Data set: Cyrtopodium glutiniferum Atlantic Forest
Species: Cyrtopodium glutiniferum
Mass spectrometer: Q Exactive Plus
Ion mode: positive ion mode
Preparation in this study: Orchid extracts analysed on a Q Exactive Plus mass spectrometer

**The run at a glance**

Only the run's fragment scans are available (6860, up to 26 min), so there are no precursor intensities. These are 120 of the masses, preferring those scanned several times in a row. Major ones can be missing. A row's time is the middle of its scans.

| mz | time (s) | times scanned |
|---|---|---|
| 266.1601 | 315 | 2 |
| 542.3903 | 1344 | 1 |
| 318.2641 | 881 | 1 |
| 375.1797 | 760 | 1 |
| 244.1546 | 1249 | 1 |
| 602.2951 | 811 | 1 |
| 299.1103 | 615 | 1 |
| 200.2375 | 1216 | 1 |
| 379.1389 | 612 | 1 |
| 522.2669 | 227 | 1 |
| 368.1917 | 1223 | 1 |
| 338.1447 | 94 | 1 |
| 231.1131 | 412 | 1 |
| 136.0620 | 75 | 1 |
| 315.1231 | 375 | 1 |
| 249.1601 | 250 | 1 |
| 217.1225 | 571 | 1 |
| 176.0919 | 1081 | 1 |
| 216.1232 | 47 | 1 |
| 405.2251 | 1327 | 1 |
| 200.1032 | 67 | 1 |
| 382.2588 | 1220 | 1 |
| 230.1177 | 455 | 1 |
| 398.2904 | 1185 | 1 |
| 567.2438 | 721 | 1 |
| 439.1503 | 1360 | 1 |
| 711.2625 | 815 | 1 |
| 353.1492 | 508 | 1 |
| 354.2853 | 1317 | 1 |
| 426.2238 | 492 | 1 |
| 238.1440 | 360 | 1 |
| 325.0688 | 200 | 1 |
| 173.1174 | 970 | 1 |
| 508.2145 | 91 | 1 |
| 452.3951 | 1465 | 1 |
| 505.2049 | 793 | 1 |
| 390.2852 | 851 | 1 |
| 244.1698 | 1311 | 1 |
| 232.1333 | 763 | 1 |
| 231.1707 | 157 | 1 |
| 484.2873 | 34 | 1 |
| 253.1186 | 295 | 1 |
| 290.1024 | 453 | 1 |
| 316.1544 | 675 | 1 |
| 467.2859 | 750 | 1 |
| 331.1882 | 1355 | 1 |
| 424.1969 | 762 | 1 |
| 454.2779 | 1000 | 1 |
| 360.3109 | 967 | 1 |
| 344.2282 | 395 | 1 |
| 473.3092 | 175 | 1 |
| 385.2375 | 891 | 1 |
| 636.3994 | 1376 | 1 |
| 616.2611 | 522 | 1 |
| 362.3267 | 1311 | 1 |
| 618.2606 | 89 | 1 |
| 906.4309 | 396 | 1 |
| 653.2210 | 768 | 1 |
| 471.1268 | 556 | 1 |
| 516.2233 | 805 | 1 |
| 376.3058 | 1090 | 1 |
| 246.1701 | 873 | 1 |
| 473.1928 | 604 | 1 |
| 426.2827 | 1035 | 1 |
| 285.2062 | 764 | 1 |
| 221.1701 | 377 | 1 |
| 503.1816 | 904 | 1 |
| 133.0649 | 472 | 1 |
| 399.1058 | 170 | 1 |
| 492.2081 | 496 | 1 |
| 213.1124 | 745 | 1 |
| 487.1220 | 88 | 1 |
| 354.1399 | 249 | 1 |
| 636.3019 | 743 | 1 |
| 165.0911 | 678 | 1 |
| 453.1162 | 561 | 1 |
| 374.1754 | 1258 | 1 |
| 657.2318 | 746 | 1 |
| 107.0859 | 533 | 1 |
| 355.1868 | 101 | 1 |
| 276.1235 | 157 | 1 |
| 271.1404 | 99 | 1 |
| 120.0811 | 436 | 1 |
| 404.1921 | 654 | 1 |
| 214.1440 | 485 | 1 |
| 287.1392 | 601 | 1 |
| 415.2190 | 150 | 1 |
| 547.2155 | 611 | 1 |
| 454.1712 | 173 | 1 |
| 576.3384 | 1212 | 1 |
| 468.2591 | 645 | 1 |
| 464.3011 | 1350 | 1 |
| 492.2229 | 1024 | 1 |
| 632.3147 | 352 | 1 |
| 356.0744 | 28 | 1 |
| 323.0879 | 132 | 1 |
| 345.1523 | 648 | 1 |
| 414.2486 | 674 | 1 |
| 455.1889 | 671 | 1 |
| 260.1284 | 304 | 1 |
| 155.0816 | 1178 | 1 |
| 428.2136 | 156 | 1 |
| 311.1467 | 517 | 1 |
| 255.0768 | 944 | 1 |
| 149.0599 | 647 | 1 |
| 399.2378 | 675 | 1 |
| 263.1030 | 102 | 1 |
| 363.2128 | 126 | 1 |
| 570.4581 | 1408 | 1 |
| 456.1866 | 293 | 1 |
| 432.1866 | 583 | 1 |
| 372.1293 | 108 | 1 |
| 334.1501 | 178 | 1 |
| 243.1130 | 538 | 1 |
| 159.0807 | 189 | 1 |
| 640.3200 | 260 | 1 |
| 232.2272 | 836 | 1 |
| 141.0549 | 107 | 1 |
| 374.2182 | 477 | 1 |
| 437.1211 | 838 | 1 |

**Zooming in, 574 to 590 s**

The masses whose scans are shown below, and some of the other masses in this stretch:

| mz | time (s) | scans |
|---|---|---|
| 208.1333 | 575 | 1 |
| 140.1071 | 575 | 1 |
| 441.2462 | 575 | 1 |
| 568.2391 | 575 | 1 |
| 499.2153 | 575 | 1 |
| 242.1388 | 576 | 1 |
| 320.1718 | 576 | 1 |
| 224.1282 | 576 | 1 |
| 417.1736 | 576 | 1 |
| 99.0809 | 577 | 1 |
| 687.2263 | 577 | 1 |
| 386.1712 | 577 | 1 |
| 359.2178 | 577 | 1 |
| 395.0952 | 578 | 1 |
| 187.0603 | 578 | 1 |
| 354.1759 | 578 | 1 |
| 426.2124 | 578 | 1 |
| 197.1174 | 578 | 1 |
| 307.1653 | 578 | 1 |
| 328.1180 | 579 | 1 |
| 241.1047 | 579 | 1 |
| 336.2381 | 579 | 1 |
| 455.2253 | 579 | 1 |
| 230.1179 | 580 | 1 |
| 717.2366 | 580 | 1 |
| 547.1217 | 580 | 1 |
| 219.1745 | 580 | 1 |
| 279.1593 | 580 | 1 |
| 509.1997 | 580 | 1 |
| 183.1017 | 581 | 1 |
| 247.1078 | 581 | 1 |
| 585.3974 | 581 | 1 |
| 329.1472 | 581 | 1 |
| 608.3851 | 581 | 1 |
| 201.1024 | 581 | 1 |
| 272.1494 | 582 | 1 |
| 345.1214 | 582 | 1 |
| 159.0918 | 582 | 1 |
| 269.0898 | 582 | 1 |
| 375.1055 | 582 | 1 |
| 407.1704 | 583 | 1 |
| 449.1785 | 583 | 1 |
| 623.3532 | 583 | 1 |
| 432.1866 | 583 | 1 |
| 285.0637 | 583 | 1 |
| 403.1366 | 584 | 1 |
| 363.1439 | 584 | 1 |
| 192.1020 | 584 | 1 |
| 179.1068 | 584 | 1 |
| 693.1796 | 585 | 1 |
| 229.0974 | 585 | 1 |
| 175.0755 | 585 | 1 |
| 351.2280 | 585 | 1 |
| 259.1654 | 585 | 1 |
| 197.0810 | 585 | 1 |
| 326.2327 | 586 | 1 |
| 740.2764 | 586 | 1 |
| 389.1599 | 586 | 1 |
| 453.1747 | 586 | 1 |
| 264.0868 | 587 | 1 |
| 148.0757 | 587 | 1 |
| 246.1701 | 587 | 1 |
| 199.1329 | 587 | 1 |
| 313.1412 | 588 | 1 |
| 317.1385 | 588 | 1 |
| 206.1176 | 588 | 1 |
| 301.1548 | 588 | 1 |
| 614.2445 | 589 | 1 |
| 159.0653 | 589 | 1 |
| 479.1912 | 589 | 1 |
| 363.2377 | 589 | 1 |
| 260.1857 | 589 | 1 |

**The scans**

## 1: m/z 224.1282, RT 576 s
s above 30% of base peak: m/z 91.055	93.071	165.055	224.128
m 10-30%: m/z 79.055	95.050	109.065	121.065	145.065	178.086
Ion formula C12H18NO3+; adduct and structure open.
Peaks:
- 224.128 precursor
- 178.086 C10H12NO2+ (loss of C2H6O)
- 165.055 C9H9O3+ (loss of C3H9N)
- 145.065 C10H9O+
- 121.065 C8H9O+ (loss of C4H9NO2)
- 109.065 C7H9O+ (loss of C5H9NO2)
- 95.050 C6H7O+ (loss of C6H11NO2)
- 93.071 C7H9+ (loss of C5H9NO3)
- 91.055 C7H7+ (loss of C5H11NO3)
- 79.055 C6H7+ (loss of C6H11NO3)

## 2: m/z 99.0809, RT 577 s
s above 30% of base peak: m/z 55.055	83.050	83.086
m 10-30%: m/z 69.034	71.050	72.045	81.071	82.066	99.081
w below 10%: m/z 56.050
C6H11O+; most likely C6H10O as [M+H]+. No structure assigned.
Peaks:
- 99.081 precursor
- 83.050 C5H7O+ (loss of CH4)
- 81.071 C6H9+ (loss of H2O)
- 71.050 C4H7O+ (loss of C2H4)
- 69.034 C4H5O+ (loss of C2H6)
- 55.055 C4H7+ (loss of C2H4O)

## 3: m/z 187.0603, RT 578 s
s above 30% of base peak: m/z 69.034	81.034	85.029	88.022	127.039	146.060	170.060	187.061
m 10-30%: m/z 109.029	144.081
Ion formula C8H11O5+; adduct and structure open.
Ranked candidates:
- CC(=O)OC1C2OCC(O2)C(O)C1O as [M+H-H2O]+ (0.15)
- CC(=O)OC1C(O)C2COC(O2)C1O as [M+H-H2O]+ (0.12)
- CC(=O)OC1C2OCC(O2)C2OC21 as [M+H]+ (0.03)
- not listed (0.70)
Peaks:
- 187.061 precursor
- 127.039 C6H7O3+ (loss of C2H4O2)
- 109.029 C6H5O2+ (loss of C2H6O3)
- 85.029 C4H5O2+ (loss of C4H6O3)
- 81.034 C5H5O+ (loss of C3H6O4)
- 69.034 C4H5O+ (loss of C4H6O4)

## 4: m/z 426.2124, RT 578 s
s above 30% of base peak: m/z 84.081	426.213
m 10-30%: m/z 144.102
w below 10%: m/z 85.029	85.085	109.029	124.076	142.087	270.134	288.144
C21H32NO8+; most likely C21H31NO8 as [M+H]+. No structure assigned.
Peaks:
- 426.213 precursor
- 144.102 C7H14NO2+
- 84.081 C5H10N+

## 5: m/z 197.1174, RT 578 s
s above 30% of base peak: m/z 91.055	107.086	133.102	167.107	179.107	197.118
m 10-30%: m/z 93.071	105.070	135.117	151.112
Level 3: C11H16O3 | [M+H]+ | Loliolide or isomer | CC1(C)CC(O)CC2(C)OC(=O)C=C12.
Peaks:
- 197.118 precursor
- 179.107 C11H15O2+ (loss of H2O)
- 151.112 C10H15O+ (loss of CH2O2)
- 135.117 C10H15+ (loss of CH2O3)
- 133.102 C10H13+ (loss of CH2O2 + H2O)
- 107.086 C8H11+ (loss of C3H6O3)
- 105.070 C8H9+ (loss of C3H8O3)
- 93.071 C7H9+ (loss of C4H8O3)
- 91.055 C7H7+ (loss of C4H10O3)

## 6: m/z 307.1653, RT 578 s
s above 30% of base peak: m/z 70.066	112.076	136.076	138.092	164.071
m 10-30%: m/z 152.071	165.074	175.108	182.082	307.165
Ion formula C16H23N2O4+; adduct and structure open. Class: Carboxylic acids and derivatives.
Peaks:
- 307.165 precursor
- 182.082 C9H12NO3+ (loss of C7H11NO)
- 175.108 C7H15N2O3+ (loss of C9H8O)
- 164.071 C9H10NO2+ (loss of C7H13NO2)
- 152.071 C8H10NO2+ (loss of C8H13NO2)
- 138.092 C8H12NO+ (loss of C8H11NO3)
- 136.076 C8H10NO+ (loss of C8H13NO3)
- 112.076 C6H10NO+ (loss of C10H13NO3)
- 70.066 C4H8N+

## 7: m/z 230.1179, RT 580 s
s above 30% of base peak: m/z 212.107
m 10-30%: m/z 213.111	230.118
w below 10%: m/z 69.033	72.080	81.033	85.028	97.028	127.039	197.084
C14H16NO2+; most likely C14H15NO2 as [M+H]+. No structure assigned.
Ranked candidates for C14H15NO2 [M+H]+:
- 4-[(2-hydroxy-2-phenylethyl)amino]phenol, Oc1ccc(NCC(O)c2ccccc2)cc1 (0.19)
- not listed (0.81)
Peaks:
- 230.118 precursor
- 212.107 C14H14NO+ (loss of H2O)
- 97.028 C5H5O2+ (loss of C9H11N)
- 85.028 C4H5O2+ (loss of C10H11N)
- 81.033 C5H5O+ (loss of C9H11NO)
- 72.080 C4H10N+ (loss of C10H6O2)
- 69.033 C4H5O+ (loss of C10H11NO)

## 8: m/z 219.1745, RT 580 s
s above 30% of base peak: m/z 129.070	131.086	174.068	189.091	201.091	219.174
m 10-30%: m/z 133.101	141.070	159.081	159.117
Ion formula C15H23O+; adduct and structure open. Some main peaks are unassigned, so the spectrum may be mixed.

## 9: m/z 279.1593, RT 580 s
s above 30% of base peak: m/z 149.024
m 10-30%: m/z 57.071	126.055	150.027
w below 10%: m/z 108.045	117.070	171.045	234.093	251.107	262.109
C16H23O4+; most likely C16H22O4 as [M+H]+. No structure assigned. Class: Benzene and substituted derivatives.
Ranked candidates for C16H22O4 [M+H]+:
- Dibutyl phthalate, CCCCOC(=O)c1ccccc1C(=O)OCCCC (0.25)
- Diisobutyl phthalate, CC(C)COC(=O)c1ccccc1C(=O)OCC(C)C (0.10)
- Butyl isobutyl phthalate, CCCCOC(=O)c1ccccc1C(=O)OCC(C)C (0.04)
- not listed (0.61)
Peaks:
- 149.024 C8H5O3+ (loss of C8H18O)
- 117.070 C9H9+ (loss of C7H14O4)
- 57.071 C4H9+

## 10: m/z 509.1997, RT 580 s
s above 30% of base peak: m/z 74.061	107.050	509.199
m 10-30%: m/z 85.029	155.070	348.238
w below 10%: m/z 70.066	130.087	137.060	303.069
Low-mass fragments fit 130.087 C6H12NO2+, 107.050 C7H7O+, 85.029 C4H5O2+, 74.061 C3H8NO+, 70.066 C4H8N+. Formula: undetermined. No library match.

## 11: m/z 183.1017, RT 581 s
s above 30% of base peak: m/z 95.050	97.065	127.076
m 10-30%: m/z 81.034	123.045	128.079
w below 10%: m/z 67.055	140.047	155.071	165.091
C10H15O3+; most likely C10H14O3 as [M+H]+. No structure assigned.
Peaks:
- 165.091 C10H13O2+ (loss of H2O)
- 155.071 C8H11O3+ (loss of C2H4)
- 127.076 C7H11O2+ (loss of C3H4O)
- 123.045 C7H7O2+ (loss of C3H8O)
- 97.065 C6H9O+ (loss of C4H6O2)
- 95.050 C6H7O+ (loss of C4H8O2)
- 81.034 C5H5O+ (loss of C5H10O2)
- 67.055 C5H7+ (loss of C5H8O3)

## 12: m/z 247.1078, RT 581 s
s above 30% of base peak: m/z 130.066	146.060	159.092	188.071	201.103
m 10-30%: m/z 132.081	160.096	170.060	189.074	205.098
[M+H]+, C13H14N2O3, CC(O)=NC(Cc1c[nH]c2ccccc12)C(=O)O, N-Acetyltryptophan [level 2].
Peaks:
- 205.098 C11H13N2O2+ (loss of C2H2O)
- 201.103 C12H13N2O+ (loss of CH2O2)
- 188.071 C11H10NO2+ (piece *C(Cc1c[nH]c2ccccc12)C(=O)O)
- 170.060 C11H8NO+ (loss of C2H7NO2)
- 159.092 C10H11N2+ tryptophan immonium
- 146.060 C9H8NO+ (loss of C4H7NO2)
- 132.081 C9H10N+ (piece *Cc1c[nH]c2ccccc12)
- 130.066 C9H8N+ indolylmethyl (quinolinium)

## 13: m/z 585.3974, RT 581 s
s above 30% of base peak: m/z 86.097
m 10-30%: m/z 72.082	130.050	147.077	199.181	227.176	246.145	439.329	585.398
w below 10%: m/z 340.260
C28H53N6O7+; most likely C28H52N6O7 as [M+H]+. No structure assigned. Class: Carboxylic acids and derivatives.
Peaks:
- 585.398 precursor
- 439.329 C23H43N4O4+ (loss of C5H10N2O3)
- 246.145 C10H20N3O4+
- 227.176 C12H23N2O2+
- 199.181 C11H23N2O+
- 147.077 C5H11N2O3+
- 130.050 C5H8NO3+
- 86.097 C5H12N+
- 72.082 C4H10N+

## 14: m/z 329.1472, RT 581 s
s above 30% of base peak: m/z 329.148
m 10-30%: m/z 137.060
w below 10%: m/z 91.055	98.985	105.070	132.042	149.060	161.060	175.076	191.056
C16H22N2NaO4+; most likely C16H22N2O4 as [M+Na]+. No structure assigned. Class: Carboxylic acids and derivatives. Another ion of the same compound would help confirm this.
Peaks:
- 329.148 precursor
- 191.056 C8H10NNaO3+•
- 175.076 C11H11O2+ (loss of C5H11N2NaO2)
- 161.060 C10H9O2+ (loss of C6H13N2NaO2)
- 149.060 C9H9O2+ (loss of C7H13N2NaO2)
- 137.060 C8H9O2+ (loss of C8H13N2NaO2)
- 132.042 C6H7NNaO+ (loss of C10H15NO3)
- 105.070 C8H9+
- 91.055 C7H7+

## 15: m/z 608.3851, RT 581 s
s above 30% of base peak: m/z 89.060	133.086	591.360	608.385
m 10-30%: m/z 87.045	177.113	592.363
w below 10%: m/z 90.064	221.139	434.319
Tentative: HO-PEG13-OH (C26H54O14, [M+NH4]+), C(COCCOCCOCCOCCO)OCCOCCOCCOCCOCCOCCOCCOCCO, or a close isomer.
Peaks:
- 608.385 precursor
- 221.139 C10H21O5+
- 177.113 C8H17O4+
- 133.086 C6H13O3+
- 89.060 C4H9O2+
- 87.045 C4H7O2+

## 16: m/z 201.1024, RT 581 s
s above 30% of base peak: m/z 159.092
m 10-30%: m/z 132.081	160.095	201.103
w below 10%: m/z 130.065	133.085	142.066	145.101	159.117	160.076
Ion formula C12H13N2O+; adduct and structure open.
Peaks:
- 201.103 precursor
- 160.076 C10H10NO+ (loss of C2H3N)
- 159.092 C10H11N2+ (loss of C2H2O)
- 132.081 C9H10N+ (loss of C3H3NO)

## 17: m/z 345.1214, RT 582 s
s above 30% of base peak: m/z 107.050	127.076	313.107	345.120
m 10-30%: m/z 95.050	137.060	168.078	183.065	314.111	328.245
Elutes with scan 14, and the two masses fit one molecule, C16H22N2O4, as [M+Na]+ there and [M+K]+ here. Without that clue: Low-mass fragments fit 127.076 C7H11O2+, 107.050 C7H7O+, 95.050 C6H7O+. Formula: undetermined. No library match.

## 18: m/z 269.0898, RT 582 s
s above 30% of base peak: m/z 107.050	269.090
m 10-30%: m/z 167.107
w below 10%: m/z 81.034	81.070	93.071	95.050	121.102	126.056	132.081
Appears at about the same time as scan 12, and the two masses fit one molecule, C13H14N2O3, as [M+H]+ there and [M+Na]+ here. That would make the ion C13H14N2NaO3+.
Peaks:
- 269.090 precursor
- 132.081 C9H10N+ (loss of C4H4NNaO3)
- 126.056 C6H8NO2+ (loss of C7H6NNaO)
- 121.102 C9H13+ (loss of C4HN2NaO3)
- 107.050 C7H7O+ (loss of C6H7N2NaO2)
- 95.050 C6H7O+ (loss of C7H7N2NaO2)
- 93.071 C7H9+ (loss of C6H5N2NaO3)
- 81.070 C6H9+ (loss of C7H5N2NaO3)
- 81.034 C5H5O+ (loss of C8H9N2NaO2)

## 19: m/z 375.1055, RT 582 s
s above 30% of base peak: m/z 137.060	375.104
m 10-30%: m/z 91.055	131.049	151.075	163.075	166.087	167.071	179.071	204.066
Low-mass fragments fit 131.049 C9H7O+, 91.055 C7H7+. Often a marker: 91.055 (benzyl or tropylium); isomers are possible. Formula: undetermined. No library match.

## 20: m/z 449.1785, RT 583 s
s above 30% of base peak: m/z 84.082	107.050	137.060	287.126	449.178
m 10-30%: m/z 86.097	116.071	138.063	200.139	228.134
Mass differences fit C6H10O5 to 287.126. Low-mass fragments fit 116.071 C5H10NO2+, 107.050 C7H7O+, 86.097 C5H12N+, 84.082 C5H10N+. Often a marker: 86.097 (leucine or isoleucine immonium), 84.082 (lysine or pipecolate immonium); isomers are possible. Formula: undetermined. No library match.

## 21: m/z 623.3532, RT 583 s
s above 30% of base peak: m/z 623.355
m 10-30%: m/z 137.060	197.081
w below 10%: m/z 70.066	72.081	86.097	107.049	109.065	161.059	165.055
Appears at about the same time as scan 13, and the two masses fit one molecule, C28H52N6O7, as [M+H]+ there and [M+K]+ here. So this ion is probably C28H52KN6O7+.
Peaks:
- 623.355 precursor
- 161.059 C10H9O2+
- 137.060 C8H9O2+
- 109.065 C7H9O+
- 107.049 C7H7O+
- 86.097 C5H12N+
- 72.081 C4H10N+
- 70.066 C4H8N+

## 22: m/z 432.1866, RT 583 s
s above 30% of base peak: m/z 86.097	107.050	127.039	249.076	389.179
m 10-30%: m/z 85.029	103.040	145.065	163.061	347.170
Ion formula probably C19H30NO10+. The call may need more than this one scan.
Peaks:
- 163.061 C6H11O5+
- 145.065 C10H9O+
- 127.039 C6H7O3+
- 107.050 C7H7O+
- 103.040 C4H7O3+
- 85.029 C4H5O2+

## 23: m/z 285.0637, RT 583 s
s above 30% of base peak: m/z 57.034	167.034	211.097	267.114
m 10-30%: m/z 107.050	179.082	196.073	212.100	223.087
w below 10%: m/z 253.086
Comes out with scan 12, and the two masses fit one molecule, C13H14N2O3, as [M+H]+ there and [M+K]+ here. The ion is then C13H14KN2O3+.

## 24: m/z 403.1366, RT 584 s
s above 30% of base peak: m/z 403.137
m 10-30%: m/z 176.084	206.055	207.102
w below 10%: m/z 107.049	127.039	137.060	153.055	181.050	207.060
Tentatively COc1cc(C(O)C(CO)Oc2c(OC)cc(CO)cc2OC)ccc1O (C19H24O8, [M+Na]+). A better scan would help confirm this.
Ranked candidates for C19H24O8 [M+Na]+:
- COc1cc(C(O)C(CO)Oc2c(OC)cc(CO)cc2OC)ccc1O (0.50)
- not listed (0.50)
Peaks:
- 403.137 precursor
- 207.102 C12H15O3+ (loss of C7H9NaO5)
- 206.055 C9H11NaO4+•
- 181.050 C9H9O4+
- 176.084 C11H12O2+•
- 153.055 C8H9O3+
- 137.060 C8H9O2+
- 127.039 C6H7O3+
- 107.049 C7H7O+

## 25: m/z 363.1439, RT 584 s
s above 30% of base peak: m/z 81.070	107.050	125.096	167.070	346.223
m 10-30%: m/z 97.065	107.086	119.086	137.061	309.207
Low-mass fragments fit 137.061 C8H9O2+, 125.096 C8H13O+, 119.086 C9H11+, 107.086 C8H11+, 107.050 C7H7O+, 97.065 C6H9O+, 81.070 C6H9+. Formula: undetermined. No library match.

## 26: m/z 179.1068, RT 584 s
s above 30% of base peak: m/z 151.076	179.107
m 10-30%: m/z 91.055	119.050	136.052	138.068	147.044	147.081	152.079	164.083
C11H15O2+; most likely C11H14O2 as [M+H]+. No structure assigned.
Ranked candidates for C11H14O2 [M+H]+:
- Methyl isoeugenol, CC=Cc1ccc(OC)c(OC)c1 (0.28)
- not listed (0.72)
Peaks:
- 179.107 precursor
- 164.083 C10H12O2+•
- 151.076 C9H11O2+ (loss of C2H4)
- 147.081 C10H11O+ (loss of CH4O)
- 138.068 C8H10O2+•
- 136.052 C8H8O2+•
- 119.050 C8H7O+ (loss of C3H8O)
- 91.055 C7H7+ (loss of C4H8O2)

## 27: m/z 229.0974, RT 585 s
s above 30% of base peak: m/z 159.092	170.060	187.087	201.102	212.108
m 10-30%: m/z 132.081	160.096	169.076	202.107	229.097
Elutes with scan 12, and the two masses fit one molecule, C13H14N2O3, as [M+H]+ there and [M+H-H2O]+ here. So this ion is probably C13H13N2O2+.
Ranked candidates for C13H14N2O3 [M+H-H2O]+:
- N-Acetyltryptophan, CC(=O)NC(Cc1c[nH]c2ccccc12)C(=O)O (0.24)
- not listed (0.76)
Peaks:
- 229.097 precursor
- 201.102 C12H13N2O+ (loss of CO)
- 187.087 C11H11N2O+ (loss of C2H2O)
- 170.060 C11H8NO+ (loss of C2H5NO)
- 169.076 C11H9N2+ (loss of C2H4O2)
- 159.092 C10H11N2+ (loss of C3H2O2)
- 132.081 C9H10N+ (loss of C4H3NO2)

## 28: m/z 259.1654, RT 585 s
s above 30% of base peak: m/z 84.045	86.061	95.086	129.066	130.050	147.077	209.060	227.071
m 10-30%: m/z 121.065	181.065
Likely Gln-C7:0, CCCCCCC(=O)NC(CCC(N)=O)C(=O)O or a close isomer (C12H22N2O4, [M+H]+).
Ranked candidates for C12H22N2O4 [M+H]+:
- 4-methylhexanoylglutamine, CCC(C)CCC(=O)NC(CCC(N)=O)C(=O)O (0.05)
- Gln-C7:0, CCCCCCC(=O)NC(CCC(N)=O)C(=O)O (0.05)
- not listed (0.90)
Peaks:
- 147.077 C5H11N2O3+ (loss of C7H12O)
- 130.050 C5H8NO3+ (loss of C7H15NO)
- 129.066 C5H9N2O2+ (loss of C7H14O2)
- 121.065 C8H9O+
- 95.086 C7H11+ (loss of C5H12N2O4)
- 86.061 C4H8NO+ (loss of C8H15NO3)
- 84.045 C4H6NO+ (loss of C8H17NO3)

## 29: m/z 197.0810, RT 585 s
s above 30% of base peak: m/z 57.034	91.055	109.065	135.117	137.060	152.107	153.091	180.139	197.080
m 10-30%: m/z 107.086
Ion formula C10H13O4+; adduct and structure open.
Peaks:
- 197.080 precursor
- 153.091 C9H13O2+ (loss of CO2)
- 137.060 C8H9O2+ (loss of C2H4O2)
- 109.065 C7H9O+ (loss of C3H4O3)
- 107.086 C8H11+ (loss of C2H2O4)
- 91.055 C7H7+ (loss of C3H6O4)
- 57.034 C3H5O+ (loss of C7H8O3)

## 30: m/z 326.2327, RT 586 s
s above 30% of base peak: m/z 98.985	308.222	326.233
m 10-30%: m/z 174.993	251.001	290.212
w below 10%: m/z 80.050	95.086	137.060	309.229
C18H32NO4+; most likely C18H31NO4 as [M+H]+. No structure assigned. Some main peaks are unassigned, so the spectrum may be mixed.

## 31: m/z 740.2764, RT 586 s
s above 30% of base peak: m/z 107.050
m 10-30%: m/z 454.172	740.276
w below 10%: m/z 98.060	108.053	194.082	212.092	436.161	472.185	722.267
Ion formula probably C34H46NO17+.
Peaks:
- 740.276 precursor
- 722.267 C34H44NO16+ (loss of H2O)
- 472.185 C21H30NO11+
- 454.172 C21H28NO10+
- 436.161 C21H26NO9+
- 194.082 C10H12NO3+
- 107.050 C7H7O+
- 98.060 C5H8NO+

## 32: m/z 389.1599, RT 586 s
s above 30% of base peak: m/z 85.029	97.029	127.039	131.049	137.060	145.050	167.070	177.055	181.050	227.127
Low-mass fragments fit 131.049 C9H7O+, 127.039 C6H7O3+, 97.029 C5H5O2+, 85.029 C4H5O2+. Formula: undetermined. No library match.

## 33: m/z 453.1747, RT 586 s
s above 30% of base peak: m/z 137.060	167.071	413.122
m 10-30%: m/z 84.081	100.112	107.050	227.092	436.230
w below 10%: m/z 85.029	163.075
Low-mass fragments fit 137.060 C8H9O2+, 107.050 C7H7O+, 100.112 C6H14N+, 85.029 C4H5O2+, 84.081 C5H10N+. Often a marker: 84.081 (lysine or pipecolate immonium); isomers are possible. Formula: undetermined. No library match.

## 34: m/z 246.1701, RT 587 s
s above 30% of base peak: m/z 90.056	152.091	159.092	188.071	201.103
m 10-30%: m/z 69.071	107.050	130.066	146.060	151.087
Ion formula C12H24NO4+; adduct and structure open.

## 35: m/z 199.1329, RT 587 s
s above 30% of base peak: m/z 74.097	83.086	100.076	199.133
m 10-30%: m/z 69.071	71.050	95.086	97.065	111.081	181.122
Ion formula C11H19O3+; adduct and structure open.
Peaks:
- 199.133 precursor
- 181.122 C11H17O2+ (loss of H2O)
- 111.081 C7H11O+ (loss of C4H8O2)
- 97.065 C6H9O+ (loss of C5H10O2)
- 95.086 C7H11+ (loss of C4H8O3)
- 83.086 C6H11+ (loss of C5H8O3)
- 71.050 C4H7O+ (loss of C7H12O2)
- 69.071 C5H9+ (loss of C6H10O3)

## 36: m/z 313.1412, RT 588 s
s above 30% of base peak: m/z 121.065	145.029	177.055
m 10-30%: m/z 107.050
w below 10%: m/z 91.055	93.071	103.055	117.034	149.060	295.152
Ion formula probably C14H26KO5+. Another ion of the same compound would help confirm this.

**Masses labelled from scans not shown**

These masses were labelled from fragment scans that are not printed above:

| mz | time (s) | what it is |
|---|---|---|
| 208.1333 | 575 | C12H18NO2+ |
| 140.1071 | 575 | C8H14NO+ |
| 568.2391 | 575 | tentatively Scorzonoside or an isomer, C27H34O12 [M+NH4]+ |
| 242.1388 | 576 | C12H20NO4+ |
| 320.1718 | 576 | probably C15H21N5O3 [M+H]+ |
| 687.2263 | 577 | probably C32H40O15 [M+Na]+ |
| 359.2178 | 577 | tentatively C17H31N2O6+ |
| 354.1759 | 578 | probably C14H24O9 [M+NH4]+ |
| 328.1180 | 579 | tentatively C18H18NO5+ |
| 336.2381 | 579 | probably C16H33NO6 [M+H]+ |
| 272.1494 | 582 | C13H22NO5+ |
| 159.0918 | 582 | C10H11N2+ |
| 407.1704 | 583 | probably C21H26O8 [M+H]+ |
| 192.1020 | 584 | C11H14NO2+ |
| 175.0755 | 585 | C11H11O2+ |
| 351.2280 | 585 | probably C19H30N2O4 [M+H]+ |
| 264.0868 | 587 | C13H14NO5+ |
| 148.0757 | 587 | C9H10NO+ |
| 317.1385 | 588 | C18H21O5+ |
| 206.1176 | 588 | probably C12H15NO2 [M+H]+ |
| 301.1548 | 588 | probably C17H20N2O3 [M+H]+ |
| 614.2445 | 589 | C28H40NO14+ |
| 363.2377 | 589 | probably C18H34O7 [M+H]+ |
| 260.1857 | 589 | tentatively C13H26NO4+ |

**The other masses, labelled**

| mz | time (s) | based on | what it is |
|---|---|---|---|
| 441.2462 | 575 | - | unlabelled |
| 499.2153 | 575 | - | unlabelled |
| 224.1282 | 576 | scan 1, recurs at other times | C12H18NO3+ (perhaps background, or a peak's tail) |
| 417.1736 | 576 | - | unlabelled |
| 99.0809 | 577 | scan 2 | probably C6H10O [M+H]+ |
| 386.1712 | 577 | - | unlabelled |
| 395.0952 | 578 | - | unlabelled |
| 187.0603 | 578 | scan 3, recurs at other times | C8H11O5+ (perhaps background, or a peak's tail) |
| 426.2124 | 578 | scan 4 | probably C21H31NO8 [M+H]+ |
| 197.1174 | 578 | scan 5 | tentatively Loliolide or an isomer, C11H16O3 [M+H]+ |
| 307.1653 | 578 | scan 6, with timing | probably [M+H]+ of the molecule that gives 329.1472 (C16H22N2O4) |
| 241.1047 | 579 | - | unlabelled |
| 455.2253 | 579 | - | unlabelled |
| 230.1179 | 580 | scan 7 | probably C14H15NO2 [M+H]+ |
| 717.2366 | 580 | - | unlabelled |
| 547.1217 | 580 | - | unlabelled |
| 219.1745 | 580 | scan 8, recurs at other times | probably C15H23O+ (the spectrum may be mixed) (perhaps background, or a peak's tail) |
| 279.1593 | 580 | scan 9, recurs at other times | probably C16H22O4 [M+H]+ (perhaps background, or a peak's tail) |
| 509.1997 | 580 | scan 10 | unlabelled |
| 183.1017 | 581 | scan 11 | probably C10H14O3 [M+H]+ |
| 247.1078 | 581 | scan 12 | putatively N-Acetyltryptophan, C13H14N2O3 [M+H]+ |
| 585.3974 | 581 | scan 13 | probably C28H52N6O7 [M+H]+ |
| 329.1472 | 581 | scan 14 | probably C16H22N2O4 [M+Na]+ |
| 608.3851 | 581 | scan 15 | tentatively HO-PEG13-OH or an isomer, C26H54O14 [M+NH4]+, usually a lab contaminant |
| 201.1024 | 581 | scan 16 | C12H13N2O+ |
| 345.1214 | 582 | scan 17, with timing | probably [M+K]+ of the molecule that gives 329.1472 (C16H22N2O4) |
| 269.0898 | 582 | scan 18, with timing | probably [M+Na]+ of the molecule that gives 247.1078 (putatively N-Acetyltryptophan) |
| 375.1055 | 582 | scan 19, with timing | probably [M+K]+ of the molecule that gives 354.1759 (C14H24O9) |
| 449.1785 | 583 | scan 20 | unlabelled |
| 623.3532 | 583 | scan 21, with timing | probably [M+K]+ of the molecule that gives 585.3974 (C28H52N6O7) |
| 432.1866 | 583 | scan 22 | tentatively C19H30NO10+ |
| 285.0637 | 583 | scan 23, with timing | probably [M+K]+ of the molecule that gives 247.1078 (putatively N-Acetyltryptophan) |
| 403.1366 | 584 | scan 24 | tentatively COc1cc(C(O)C(CO)Oc2c(OC)cc(CO)cc2OC)ccc1O, C19H24O8 [M+Na]+ |
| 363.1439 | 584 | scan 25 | unlabelled |
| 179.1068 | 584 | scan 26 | probably C11H14O2 [M+H]+ |
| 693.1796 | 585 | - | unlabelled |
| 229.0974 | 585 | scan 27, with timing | probably [M+H-H2O]+ of the molecule that gives 247.1078 (putatively N-Acetyltryptophan) |
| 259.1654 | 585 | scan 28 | likely Gln-C7:0 or an isomer, C12H22N2O4 [M+H]+ |
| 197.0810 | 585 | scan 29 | C10H13O4+ |
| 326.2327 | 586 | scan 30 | probably C18H31NO4 [M+H]+ (the spectrum may be mixed) |
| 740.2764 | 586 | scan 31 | tentatively C34H46NO17+ |
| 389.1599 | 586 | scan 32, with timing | probably [M+H-H2O]+ of the molecule that gives 407.1704 (C21H26O8) |
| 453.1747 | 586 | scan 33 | unlabelled |
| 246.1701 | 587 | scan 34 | probably C12H24NO4+ |
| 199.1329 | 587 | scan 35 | C11H19O3+ |
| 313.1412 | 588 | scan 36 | tentatively C14H26KO5+ |
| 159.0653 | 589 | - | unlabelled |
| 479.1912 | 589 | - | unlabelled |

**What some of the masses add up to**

- At 578 s, 2 masses probably come from one molecule, C14H24O9: 354.1759 [M+NH4]+ and 375.1055 [M+K]+.
- At 581 s, 4 masses probably come from one molecule, putatively N-Acetyltryptophan (C13H14N2O3): 247.1078 [M+H]+, 269.0898 [M+Na]+, 285.0637 [M+K]+ and 229.0974 [M+H-H2O]+.
- At 581 s, 2 masses probably come from one molecule, C28H52N6O7: 585.3974 [M+H]+ and 623.3532 [M+K]+.
- At 581 s, 3 masses probably come from one molecule, C16H22N2O4: 329.1472 [M+Na]+, 307.1653 [M+H]+ and 345.1214 [M+K]+.
- At 583 s, 2 masses probably come from one molecule, C21H26O8: 407.1704 [M+H]+ and 389.1599 [M+H-H2O]+.